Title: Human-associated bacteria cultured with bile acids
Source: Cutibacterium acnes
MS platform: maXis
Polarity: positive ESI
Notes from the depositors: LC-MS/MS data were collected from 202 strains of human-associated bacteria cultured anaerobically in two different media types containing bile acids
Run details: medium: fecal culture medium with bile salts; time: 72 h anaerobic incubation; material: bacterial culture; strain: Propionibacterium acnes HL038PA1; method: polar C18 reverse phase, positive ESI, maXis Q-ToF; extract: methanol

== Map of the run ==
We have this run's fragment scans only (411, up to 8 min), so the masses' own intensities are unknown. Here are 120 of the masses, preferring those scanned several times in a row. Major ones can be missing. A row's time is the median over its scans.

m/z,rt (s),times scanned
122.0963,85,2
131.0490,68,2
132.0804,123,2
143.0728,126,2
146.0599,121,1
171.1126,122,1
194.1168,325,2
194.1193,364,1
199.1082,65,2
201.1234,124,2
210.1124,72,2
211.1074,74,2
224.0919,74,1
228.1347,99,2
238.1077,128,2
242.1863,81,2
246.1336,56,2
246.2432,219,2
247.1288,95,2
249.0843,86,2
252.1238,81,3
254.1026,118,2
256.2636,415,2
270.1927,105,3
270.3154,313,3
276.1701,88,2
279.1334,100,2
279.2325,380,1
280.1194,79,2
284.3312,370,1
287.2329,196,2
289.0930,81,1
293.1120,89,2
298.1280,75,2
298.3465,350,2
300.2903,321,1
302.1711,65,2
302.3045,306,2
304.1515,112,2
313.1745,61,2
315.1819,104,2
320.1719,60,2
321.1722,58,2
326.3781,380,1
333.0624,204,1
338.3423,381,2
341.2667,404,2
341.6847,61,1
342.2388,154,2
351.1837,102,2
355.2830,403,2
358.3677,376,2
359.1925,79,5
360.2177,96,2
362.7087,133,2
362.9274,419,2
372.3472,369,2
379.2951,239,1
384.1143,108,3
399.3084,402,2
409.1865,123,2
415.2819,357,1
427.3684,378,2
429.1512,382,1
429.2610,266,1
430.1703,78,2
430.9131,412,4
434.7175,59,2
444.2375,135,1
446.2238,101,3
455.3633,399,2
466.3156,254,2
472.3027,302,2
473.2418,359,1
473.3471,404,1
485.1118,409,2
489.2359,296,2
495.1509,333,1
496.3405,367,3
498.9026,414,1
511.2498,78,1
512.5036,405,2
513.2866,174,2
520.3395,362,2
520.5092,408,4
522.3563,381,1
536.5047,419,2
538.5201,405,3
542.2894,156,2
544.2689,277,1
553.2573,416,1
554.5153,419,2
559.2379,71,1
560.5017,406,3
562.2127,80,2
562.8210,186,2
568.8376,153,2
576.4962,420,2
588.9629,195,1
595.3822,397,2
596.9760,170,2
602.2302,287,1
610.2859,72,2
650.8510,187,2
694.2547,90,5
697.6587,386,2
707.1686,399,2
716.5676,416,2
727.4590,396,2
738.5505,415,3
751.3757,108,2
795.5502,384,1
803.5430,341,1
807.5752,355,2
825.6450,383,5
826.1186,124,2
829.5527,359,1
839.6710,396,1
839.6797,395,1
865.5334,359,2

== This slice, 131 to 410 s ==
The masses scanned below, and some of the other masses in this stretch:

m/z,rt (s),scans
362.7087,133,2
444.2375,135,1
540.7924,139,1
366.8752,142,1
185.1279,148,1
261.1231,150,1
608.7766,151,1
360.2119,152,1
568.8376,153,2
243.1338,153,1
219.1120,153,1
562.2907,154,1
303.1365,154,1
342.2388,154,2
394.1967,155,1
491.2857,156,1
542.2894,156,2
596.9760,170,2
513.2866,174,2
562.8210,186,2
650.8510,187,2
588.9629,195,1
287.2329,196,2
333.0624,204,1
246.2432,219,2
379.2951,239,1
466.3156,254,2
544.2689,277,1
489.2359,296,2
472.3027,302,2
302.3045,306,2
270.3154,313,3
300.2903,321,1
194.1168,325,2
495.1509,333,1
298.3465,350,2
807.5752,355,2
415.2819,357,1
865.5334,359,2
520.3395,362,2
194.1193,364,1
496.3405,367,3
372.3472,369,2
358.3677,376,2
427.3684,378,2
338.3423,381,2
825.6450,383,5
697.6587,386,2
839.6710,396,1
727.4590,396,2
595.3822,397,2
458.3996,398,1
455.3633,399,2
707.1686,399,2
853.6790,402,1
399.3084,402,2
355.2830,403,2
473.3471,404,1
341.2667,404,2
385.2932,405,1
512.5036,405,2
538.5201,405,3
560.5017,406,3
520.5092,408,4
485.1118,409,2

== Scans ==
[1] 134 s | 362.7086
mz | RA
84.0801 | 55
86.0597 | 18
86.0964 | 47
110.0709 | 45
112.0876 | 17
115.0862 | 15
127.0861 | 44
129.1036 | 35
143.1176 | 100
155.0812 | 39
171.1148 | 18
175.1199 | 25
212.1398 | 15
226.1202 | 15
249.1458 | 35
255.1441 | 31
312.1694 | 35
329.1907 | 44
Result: Small ions: 115.0862 C5H11N2O+, 110.0709 C5H8N3+, 86.0964 C5H12N+, 86.0597 C4H8NO+, 84.0801 C5H10N+. Often a marker: 110.0709 (histidine immonium), 86.0964 (leucine or isoleucine immonium), 84.0801 (lysine or pipecolate immonium); isomers are possible. No formula scored well. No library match.

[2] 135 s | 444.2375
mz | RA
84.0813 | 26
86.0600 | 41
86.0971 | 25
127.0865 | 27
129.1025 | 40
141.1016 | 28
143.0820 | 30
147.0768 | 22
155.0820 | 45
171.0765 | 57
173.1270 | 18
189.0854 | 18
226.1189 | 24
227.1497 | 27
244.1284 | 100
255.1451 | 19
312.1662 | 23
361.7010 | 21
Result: Small ions: 129.1025 C6H13N2O+, 86.0971 C5H12N+, 86.0600 C4H8NO+, 84.0813 C5H10N+. Often a marker: 86.0971 (leucine or isoleucine immonium), 84.0813 (lysine or pipecolate immonium); isomers are possible. No formula scored well. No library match.

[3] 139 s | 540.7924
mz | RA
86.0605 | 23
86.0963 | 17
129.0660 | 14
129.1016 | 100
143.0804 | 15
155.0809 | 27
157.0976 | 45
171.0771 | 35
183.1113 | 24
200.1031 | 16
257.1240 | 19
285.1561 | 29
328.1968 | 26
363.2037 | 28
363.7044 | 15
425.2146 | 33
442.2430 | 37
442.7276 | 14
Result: Small ions: 86.0963 C5H12N+, 86.0605 C4H8NO+. Often a marker: 86.0963 (leucine or isoleucine immonium); isomers are possible. No formula scored well. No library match.

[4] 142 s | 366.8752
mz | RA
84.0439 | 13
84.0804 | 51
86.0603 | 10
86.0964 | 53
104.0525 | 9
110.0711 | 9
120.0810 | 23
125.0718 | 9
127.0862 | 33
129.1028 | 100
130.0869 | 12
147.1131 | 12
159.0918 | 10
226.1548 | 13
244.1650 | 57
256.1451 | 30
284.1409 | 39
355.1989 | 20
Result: Small ions: 159.0918 C10H11N2+, 130.0869 C6H12NO2+, 129.1028 C6H13N2O+, 125.0718 C6H9N2O+, 120.0810 C8H10N+, 86.0964 C5H12N+, 86.0603 C4H8NO+, 84.0804 C5H10N+, 84.0439 C4H6NO+. Often a marker: 120.0810 (phenylalanine immonium), 86.0964 (leucine or isoleucine immonium), 84.0804 (lysine or pipecolate immonium); isomers are possible. No formula scored well. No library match.

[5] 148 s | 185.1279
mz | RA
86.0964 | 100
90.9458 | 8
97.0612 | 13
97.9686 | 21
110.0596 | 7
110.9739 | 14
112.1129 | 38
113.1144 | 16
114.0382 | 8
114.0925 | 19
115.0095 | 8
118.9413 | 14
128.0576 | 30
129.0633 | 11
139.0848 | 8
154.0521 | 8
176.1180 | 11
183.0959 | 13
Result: Best ion formula, uncertain: C9H17N2O2+.
Peak assignments: 112.1129: C7H14N+ (loss of C2H3NO2); 110.0596: C6H8NO+ (loss of C3H9NO); 86.0964: C5H12N+ (loss of C4H5NO2)
Possible structures for C9H16N2O2 [M+H]+ (probability): 3-methyl-6-(2-methylpropyl)piperazine-2,5-dione, CC(C)CC1NC(=O)C(C)NC1=O (6%); 3-[(2S)-Butan-2-yl]-6-methylpiperazine-2,5-dione, CCC(C)C1NC(=O)C(C)NC1=O (4%); something else (90%)

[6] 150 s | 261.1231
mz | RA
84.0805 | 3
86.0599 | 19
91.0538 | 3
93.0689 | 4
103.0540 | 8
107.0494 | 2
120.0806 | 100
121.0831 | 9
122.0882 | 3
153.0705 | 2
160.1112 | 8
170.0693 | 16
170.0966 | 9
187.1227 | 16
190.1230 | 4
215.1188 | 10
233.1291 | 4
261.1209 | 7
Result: Tentatively cyclo(Phe-4-Hyp), O=C1C(Cc2ccccc2)N=C(O)C2CC(O)CN12 (C14H16N2O3, [M+H]+).
Peak assignments: 261.1209: C14H17N2O3+ precursor; 215.1188: C13H15N2O+ (loss of CH2O2); 190.1230: C12H16NO+ (loss of C2HNO2); 187.1227: C12H15N2+ (loss of C2H2O3); 170.0966: C12H12N+ (loss of C2H5NO3); 170.0693: C7H10N2O3+•; 160.1112: C11H14N+; 120.0806: C8H10N+; 103.0540: C8H7+; 86.0599: C4H8NO+
Possible structures for C14H16N2O3 [M+H]+ (probability): cyclo(Phe-4-Hyp), O=C1C(Cc2ccccc2)N=C(O)C2CC(O)CN12 (53%); cyclo(-L-Phe-D-6-Hyp), O=C1C(Cc2ccccc2)N=C(O)C2(O)CCCN12 (12%); 3S-hydroxylcyclo(S-Pro-S-Phe), O=C1NC(Cc2ccccc2)C(=O)N2C(O)CCC12 (7%); O=C1NC(Cc2ccccc2)C(=O)N2CCC(O)C12 (4%); something else (24%)

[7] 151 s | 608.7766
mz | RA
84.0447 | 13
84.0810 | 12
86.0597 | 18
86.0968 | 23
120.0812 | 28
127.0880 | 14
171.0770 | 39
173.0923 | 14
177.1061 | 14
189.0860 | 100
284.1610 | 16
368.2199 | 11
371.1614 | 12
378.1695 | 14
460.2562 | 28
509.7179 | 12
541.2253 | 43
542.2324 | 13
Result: Small ions: 120.0812 C8H10N+, 86.0968 C5H12N+, 86.0597 C4H8NO+, 84.0810 C5H10N+, 84.0447 C4H6NO+. Often a marker: 120.0812 (phenylalanine immonium), 86.0968 (leucine or isoleucine immonium); isomers are possible. No formula scored well. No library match.

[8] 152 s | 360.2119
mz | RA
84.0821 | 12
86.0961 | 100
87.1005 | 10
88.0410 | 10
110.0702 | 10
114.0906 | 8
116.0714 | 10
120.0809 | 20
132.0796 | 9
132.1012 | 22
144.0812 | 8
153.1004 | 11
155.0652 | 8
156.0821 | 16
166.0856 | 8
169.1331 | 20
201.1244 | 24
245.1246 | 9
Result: C16H30N3O6+; most likely C16H29N3O6 as [M+H]+. No structure assigned. This scan alone may not settle the call.
Peak assignments: 201.1244: C9H17N2O3+; 169.1331: C9H17N2O+; 166.0856: C9H12NO2+; 155.0652: C3H11N2O5+; 144.0812: C10H10N+; 132.1012: C6H14NO2+; 120.0809: C8H10N+; 116.0714: C5H10NO2+; 114.0906: C6H12NO+; 86.0961: C5H12N+
Possible structures for C16H29N3O6 [M+H]+ (probability): Leu-Asp-Leu, CC(C)CC(N)C(=O)NC(CC(=O)O)C(=O)NC(CC(C)C)C(=O)O (16%); Asp-Leu-Leu, CC(C)CC(NC(=O)C(CC(C)C)NC(=O)C(N)CC(=O)O)C(=O)O (9%); Leu-Asp-Ile, CCC(C)C(NC(=O)C(CC(=O)O)NC(=O)C(N)CC(C)C)C(=O)O (6%); Ile-Asp-Leu, CCC(C)C(N)C(=O)NC(CC(=O)O)C(=O)NC(CC(C)C)C(=O)O (6%); Asp-Ile-Ile, CCC(C)C(NC(=O)C(NC(=O)C(N)CC(=O)O)C(C)CC)C(=O)O (5%); something else (58%)

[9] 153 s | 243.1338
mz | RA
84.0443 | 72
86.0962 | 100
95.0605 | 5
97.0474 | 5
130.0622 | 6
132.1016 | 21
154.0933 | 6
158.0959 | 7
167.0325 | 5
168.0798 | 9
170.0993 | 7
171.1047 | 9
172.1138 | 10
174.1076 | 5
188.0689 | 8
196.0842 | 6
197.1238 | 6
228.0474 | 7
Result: C11H19N2O4+; most likely C11H18N2O4 as [M+H]+. No structure assigned.
Peak assignments: 132.1016: C6H14NO2+; 95.0605: C5H7N2+; 86.0962: C5H12N+; 84.0443: C4H6NO+
Possible structures for C11H18N2O4 [M+H]+ (probability): Pyroglutamylleucine, CC(C)CC(NC(=O)C1CCC(=O)N1)C(=O)O (10%); PyroglutamylIsoleucine, CCC(C)C(NC(=O)C1CCC(=O)N1)C(=O)O (4%); something else (86%)

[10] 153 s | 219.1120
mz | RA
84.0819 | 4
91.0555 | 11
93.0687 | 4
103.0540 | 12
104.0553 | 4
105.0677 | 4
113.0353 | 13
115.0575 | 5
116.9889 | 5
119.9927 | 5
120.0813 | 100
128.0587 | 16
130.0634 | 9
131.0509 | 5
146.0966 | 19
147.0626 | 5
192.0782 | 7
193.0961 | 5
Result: C12H15N2O2+; most likely C12H14N2O2 as [M+H]+. No structure assigned.
Peak assignments: 193.0961: C10H13N2O2+ (loss of C2H2); 146.0966: C10H12N+ (loss of C2H3NO2); 120.0813: C8H10N+ (loss of C4H5NO2); 113.0353: C4H5N2O2+; 103.0540: C8H7+

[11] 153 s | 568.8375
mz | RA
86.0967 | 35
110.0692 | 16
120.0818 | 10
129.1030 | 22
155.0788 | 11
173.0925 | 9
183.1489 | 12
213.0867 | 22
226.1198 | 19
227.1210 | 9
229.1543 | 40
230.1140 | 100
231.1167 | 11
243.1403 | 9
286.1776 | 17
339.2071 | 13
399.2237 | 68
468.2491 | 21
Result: Small ions: 129.1030 C6H13N2O+, 86.0967 C5H12N+. Often a marker: 86.0967 (leucine or isoleucine immonium); isomers are possible. No formula scored well. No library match.

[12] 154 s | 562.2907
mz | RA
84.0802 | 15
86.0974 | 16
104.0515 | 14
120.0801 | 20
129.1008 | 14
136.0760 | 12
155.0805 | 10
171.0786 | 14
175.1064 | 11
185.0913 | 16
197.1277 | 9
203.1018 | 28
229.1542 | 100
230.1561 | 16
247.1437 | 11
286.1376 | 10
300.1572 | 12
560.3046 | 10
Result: C24H44N5O8S+; most likely C24H43N5O8S as [M+H]+. No structure assigned. This scan alone may not settle the call.
Peak assignments: 300.1572: C10H26N3O5S+; 286.1376: C16H20N3S+; 247.1437: C14H19N2O2+; 229.1542: C11H21N2O3+; 203.1018: C8H15N2O4+; 197.1277: C10H17N2O2+; 185.0913: C8H13N2O3+; 171.0786: C10H9N3+•; 155.0805: C7H11N2O2+; 136.0760: C8H10NO+; 120.0801: C8H10N+; 84.0802: C5H10N+

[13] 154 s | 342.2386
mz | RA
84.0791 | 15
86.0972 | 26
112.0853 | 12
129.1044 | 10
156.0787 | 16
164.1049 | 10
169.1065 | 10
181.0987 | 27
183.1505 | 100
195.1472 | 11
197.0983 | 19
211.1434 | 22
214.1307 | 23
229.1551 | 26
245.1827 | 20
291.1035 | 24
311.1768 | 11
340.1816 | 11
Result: Best ion formula, uncertain: C17H32N3O4+.

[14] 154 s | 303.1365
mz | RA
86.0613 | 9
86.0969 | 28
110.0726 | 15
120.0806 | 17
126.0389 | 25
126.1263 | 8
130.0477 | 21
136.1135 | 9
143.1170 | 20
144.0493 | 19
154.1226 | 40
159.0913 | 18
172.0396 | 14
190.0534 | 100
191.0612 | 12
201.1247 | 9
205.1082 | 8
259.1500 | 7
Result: C13H23N2O4S+; most likely C13H22N2O4S as [M+H]+. No structure assigned.
Peak assignments: 190.0534: C7H12NO3S+; 159.0913: C10H11N2+; 154.1226: C9H16NO+; 143.1170: C7H15N2O+; 120.0806: C8H10N+; 86.0969: C5H12N+

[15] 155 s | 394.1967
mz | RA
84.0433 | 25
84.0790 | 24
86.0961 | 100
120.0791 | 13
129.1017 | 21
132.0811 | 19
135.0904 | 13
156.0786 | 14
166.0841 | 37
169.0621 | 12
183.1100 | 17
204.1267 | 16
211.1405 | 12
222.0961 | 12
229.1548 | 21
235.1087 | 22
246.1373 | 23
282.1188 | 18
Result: Best ion formula, uncertain: C19H28N3O6+.
Peak assignments: 246.1373: C14H18N2O2+•; 235.1087: C12H15N2O3+; 229.1548: C11H21N2O3+; 222.0961: C8H16NO6+; 204.1267: C12H16N2O+•; 132.0811: C9H10N+; 129.1017: C6H13N2O+; 86.0961: C5H12N+; 84.0433: C4H6NO+
Possible structures for C19H27N3O6 [M+H]+ (probability): Asp-Leu-Phe, CC(C)CC(NC(=O)C(N)CC(=O)O)C(=O)NC(Cc1ccccc1)C(=O)O (16%); Leu-Asp-Phe, CC(C)CC(N)C(=O)NC(CC(=O)O)C(=O)NC(Cc1ccccc1)C(=O)O (11%); Asp-Ile-Phe, CCC(C)C(NC(=O)C(N)CC(=O)O)C(=O)NC(Cc1ccccc1)C(=O)O (7%); Ile-Asp-Phe, CCC(C)C(N)C(=O)NC(CC(=O)O)C(=O)NC(Cc1ccccc1)C(=O)O (6%); something else (60%)

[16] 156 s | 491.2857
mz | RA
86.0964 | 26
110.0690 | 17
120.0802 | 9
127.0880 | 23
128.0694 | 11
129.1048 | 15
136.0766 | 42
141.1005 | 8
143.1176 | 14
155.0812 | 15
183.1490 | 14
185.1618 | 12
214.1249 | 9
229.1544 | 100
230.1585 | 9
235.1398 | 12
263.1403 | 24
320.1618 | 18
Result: Best ion formula, uncertain: C25H39N4O6+.
Peak assignments: 263.1403: C14H19N2O3+; 235.1398: C8H19N4O4+; 229.1544: C11H21N2O3+; 183.1490: C10H19N2O+; 155.0812: C7H11N2O2+; 143.1176: C7H15N2O+; 120.0802: C8H10N+; 86.0964: C5H12N+
Possible structures for C25H38N4O6 [M+H]+ (probability): tyrosyl-l-valyl-l-prolyl-l-leucine, CC(C)CC(NC(=O)C1CCCN1C(=O)C(NC(=O)C(N)Cc1ccc(O)cc1)C(C)C)C(=O)O (23%); something else (77%)

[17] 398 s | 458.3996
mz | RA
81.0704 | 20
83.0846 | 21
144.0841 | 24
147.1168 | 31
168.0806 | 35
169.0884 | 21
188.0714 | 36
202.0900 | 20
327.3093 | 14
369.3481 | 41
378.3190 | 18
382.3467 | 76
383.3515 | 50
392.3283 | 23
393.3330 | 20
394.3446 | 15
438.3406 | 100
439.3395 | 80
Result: Small ions: 147.1168 C11H15+, 83.0846 C6H11+, 81.0704 C6H9+. No formula scored well. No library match.

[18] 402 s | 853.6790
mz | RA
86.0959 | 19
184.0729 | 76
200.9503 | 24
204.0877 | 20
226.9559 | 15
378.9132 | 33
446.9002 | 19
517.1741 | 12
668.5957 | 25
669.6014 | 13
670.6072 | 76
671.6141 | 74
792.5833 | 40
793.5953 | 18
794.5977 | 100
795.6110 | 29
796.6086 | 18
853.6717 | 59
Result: Probably SM 42:1;O3, C47H95N2O7P, as [M+Na]+.
Peak assignments: 853.6717: C47H95N2NaO7P+ precursor; 794.5977: C44H86NNaO7P+ (loss of C3H9N); 86.0959: C5H12N+

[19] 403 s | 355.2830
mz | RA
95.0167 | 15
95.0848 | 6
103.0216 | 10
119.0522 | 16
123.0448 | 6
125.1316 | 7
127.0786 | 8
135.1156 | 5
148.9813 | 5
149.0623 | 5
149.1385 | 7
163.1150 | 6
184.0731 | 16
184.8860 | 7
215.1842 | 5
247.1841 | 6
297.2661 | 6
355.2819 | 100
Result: Small ions: 125.1316 C9H17+, 123.0448 C7H7O2+, 95.0848 C7H11+. No formula scored well. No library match.

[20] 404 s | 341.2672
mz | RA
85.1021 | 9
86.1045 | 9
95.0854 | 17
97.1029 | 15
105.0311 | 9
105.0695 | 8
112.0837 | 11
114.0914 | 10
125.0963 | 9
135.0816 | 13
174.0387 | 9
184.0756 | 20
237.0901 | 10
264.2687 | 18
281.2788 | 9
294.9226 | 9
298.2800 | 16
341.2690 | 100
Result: Small ions: 125.0963 C8H13O+, 105.0695 C8H9+, 95.0854 C7H11+. No formula scored well. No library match.

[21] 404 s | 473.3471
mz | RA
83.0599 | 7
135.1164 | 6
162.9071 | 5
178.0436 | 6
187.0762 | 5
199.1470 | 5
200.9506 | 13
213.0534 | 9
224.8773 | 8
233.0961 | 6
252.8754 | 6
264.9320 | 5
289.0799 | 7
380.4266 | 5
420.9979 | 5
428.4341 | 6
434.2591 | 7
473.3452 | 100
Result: Small ions: 135.1164 C10H15+, 83.0599 C4H7N2+. No formula scored well. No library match.

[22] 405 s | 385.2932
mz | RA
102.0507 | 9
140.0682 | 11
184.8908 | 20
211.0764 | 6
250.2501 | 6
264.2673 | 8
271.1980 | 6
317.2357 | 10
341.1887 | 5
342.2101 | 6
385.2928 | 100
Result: Reads as siloxane background ion. This scan alone may not settle the call.

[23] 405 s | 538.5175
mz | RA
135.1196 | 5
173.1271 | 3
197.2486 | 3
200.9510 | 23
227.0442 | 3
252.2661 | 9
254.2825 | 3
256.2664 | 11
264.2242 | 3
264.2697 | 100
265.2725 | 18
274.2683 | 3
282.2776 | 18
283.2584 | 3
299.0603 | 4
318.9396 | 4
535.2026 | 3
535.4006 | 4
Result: Cer 18:1;O2/16:0, C34H67NO3, [M+H]+; ceramide by its class-specific fragments. Double-bond positions are not determined.
Peak assignments: 282.2776: C18H36NO+; 264.2697: C18H34N+

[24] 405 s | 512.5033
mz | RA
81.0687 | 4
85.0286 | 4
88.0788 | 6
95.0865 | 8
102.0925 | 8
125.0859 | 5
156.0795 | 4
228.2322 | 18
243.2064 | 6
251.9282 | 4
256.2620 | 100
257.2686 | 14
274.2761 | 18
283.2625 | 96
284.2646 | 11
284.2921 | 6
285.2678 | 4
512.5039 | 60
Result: The ion is C32H66NO3+. This scan alone may not settle the call.
Peak assignments: 512.5039: C32H66NO3+ precursor; 283.2625: C18H35O2+; 256.2620: C16H34NO+; 228.2322: C14H30NO+; 85.0286: C4H5O2+

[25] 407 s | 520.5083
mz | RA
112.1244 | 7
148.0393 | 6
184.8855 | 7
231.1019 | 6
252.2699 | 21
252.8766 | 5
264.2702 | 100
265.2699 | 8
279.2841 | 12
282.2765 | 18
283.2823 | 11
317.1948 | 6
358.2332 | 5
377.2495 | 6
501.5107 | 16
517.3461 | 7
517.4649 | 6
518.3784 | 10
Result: Comes out with scan 23, and together they fit one molecule, C34H67NO3, as [M+H]+ there and [M+H-H2O]+ here. So this ion is probably C34H66NO2+.

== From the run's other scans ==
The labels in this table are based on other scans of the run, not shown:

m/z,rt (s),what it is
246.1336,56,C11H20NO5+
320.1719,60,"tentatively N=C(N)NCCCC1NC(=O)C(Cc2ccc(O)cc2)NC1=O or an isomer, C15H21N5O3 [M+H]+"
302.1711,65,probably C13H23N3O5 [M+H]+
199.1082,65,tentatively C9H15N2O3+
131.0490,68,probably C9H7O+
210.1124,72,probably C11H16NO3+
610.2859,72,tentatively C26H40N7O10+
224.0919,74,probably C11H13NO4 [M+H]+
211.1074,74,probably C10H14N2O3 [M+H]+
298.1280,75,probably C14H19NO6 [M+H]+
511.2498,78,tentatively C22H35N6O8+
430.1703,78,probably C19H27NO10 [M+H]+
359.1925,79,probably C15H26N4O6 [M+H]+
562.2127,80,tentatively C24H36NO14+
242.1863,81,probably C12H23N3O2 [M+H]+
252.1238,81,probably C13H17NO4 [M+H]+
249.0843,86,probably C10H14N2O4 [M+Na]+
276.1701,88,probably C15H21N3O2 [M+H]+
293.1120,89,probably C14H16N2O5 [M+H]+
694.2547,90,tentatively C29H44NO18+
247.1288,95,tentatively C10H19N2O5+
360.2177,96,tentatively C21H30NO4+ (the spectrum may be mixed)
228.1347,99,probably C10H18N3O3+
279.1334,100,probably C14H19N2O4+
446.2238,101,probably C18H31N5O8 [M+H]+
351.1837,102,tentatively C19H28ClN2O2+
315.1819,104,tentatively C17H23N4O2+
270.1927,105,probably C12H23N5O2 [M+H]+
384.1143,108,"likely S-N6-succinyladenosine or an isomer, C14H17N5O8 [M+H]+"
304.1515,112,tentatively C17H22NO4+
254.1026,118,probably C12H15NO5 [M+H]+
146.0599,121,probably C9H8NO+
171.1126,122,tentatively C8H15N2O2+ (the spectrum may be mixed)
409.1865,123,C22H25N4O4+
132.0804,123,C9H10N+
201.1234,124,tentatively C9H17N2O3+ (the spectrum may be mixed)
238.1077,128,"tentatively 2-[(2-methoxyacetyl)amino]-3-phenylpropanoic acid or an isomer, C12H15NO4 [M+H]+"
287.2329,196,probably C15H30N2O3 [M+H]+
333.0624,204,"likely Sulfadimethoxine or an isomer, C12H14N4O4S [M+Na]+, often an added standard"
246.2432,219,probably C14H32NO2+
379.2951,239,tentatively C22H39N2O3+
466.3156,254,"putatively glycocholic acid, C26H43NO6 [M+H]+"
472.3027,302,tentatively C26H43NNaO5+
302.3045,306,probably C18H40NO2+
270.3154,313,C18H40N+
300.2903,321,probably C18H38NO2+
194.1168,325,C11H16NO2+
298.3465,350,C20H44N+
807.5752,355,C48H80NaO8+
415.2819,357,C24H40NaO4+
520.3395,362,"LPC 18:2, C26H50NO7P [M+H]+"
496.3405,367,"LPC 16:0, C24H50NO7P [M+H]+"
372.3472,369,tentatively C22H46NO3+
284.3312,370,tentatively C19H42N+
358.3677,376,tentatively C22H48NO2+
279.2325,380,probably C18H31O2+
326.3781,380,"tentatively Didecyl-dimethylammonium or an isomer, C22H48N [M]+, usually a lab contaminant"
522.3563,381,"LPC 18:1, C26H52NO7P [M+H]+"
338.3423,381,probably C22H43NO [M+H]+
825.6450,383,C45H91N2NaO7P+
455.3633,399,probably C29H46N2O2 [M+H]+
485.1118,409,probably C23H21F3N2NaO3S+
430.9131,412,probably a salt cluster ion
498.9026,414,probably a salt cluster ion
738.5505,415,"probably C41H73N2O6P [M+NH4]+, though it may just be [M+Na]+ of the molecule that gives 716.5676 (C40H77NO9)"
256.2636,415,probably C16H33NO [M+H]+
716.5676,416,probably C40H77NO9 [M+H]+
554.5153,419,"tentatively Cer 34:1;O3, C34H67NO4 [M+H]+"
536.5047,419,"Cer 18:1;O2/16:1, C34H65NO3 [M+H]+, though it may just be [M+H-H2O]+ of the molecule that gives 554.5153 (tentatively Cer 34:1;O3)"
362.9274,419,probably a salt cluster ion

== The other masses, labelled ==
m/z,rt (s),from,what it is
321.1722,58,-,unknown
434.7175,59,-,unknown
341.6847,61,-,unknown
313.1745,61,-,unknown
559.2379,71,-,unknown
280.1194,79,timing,probably [M+H-H2O]+ of the molecule that gives 298.1280 (C14H19NO6)
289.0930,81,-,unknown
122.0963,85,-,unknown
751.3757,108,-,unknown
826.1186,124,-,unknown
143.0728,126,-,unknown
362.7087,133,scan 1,unknown
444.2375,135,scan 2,unknown
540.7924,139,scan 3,unknown
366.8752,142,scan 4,unknown
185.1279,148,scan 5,tentatively C9H17N2O2+
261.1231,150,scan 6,"tentatively cyclo(Phe-4-Hyp), C14H16N2O3 [M+H]+"
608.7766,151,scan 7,unknown
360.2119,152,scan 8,probably C16H29N3O6 [M+H]+
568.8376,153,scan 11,unknown
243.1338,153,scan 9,probably C11H18N2O4 [M+H]+
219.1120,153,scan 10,probably C12H14N2O2 [M+H]+
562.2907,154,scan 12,probably C24H43N5O8S [M+H]+
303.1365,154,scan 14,probably C13H22N2O4S [M+H]+
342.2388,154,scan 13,tentatively C17H32N3O4+
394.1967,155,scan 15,tentatively C19H28N3O6+
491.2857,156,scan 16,tentatively C25H39N4O6+
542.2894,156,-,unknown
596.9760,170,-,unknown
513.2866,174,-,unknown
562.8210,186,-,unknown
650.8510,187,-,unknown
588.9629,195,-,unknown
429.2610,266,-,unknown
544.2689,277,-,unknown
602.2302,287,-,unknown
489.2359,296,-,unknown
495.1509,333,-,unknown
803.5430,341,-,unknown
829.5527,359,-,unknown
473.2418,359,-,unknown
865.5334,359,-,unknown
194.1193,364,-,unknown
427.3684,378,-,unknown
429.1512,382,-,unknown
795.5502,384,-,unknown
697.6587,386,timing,probably [2M+Na]+ of the molecule that gives 338.3423 (C22H43NO)
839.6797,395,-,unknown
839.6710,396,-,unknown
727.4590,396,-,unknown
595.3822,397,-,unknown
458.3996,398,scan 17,unknown
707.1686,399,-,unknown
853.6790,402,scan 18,"likely SM 42:1;O3, C47H95N2O7P [M+Na]+"
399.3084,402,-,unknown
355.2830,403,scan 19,unknown
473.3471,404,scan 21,unknown
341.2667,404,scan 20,unknown
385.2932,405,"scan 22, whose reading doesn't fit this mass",unknown
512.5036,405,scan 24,probably C32H66NO3+
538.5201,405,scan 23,"Cer 18:1;O2/16:0, C34H67NO3 [M+H]+"
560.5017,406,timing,probably [M+Na]+ of the molecule that gives 538.5201 (Cer 18:1;O2/16:0)
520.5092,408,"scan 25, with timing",probably [M+H-H2O]+ of the molecule that gives 538.5201 (Cer 18:1;O2/16:0)
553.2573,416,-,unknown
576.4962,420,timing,probably [M+Na]+ of the molecule that gives 554.5153 (tentatively Cer 34:1;O3)

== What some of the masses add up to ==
- At 75 s, 2 masses probably come from one molecule, C14H19NO6: 298.1280 [M+H]+ and 280.1194 [M+H-H2O]+.
- At 381 s, 2 masses probably come from one molecule, C22H43NO: 338.3423 [M+H]+ and 697.6587 [2M+Na]+.
- At 405 s, 3 masses probably come from one molecule, Cer 18:1;O2/16:0 (C34H67NO3): 538.5201 [M+H]+, 560.5017 [M+Na]+ and 520.5092 [M+H-H2O]+.
- At 419 s, 2 masses probably come from one molecule, tentatively Cer 34:1;O3 (C34H67NO4): 554.5153 [M+H]+ and 576.4962 [M+Na]+.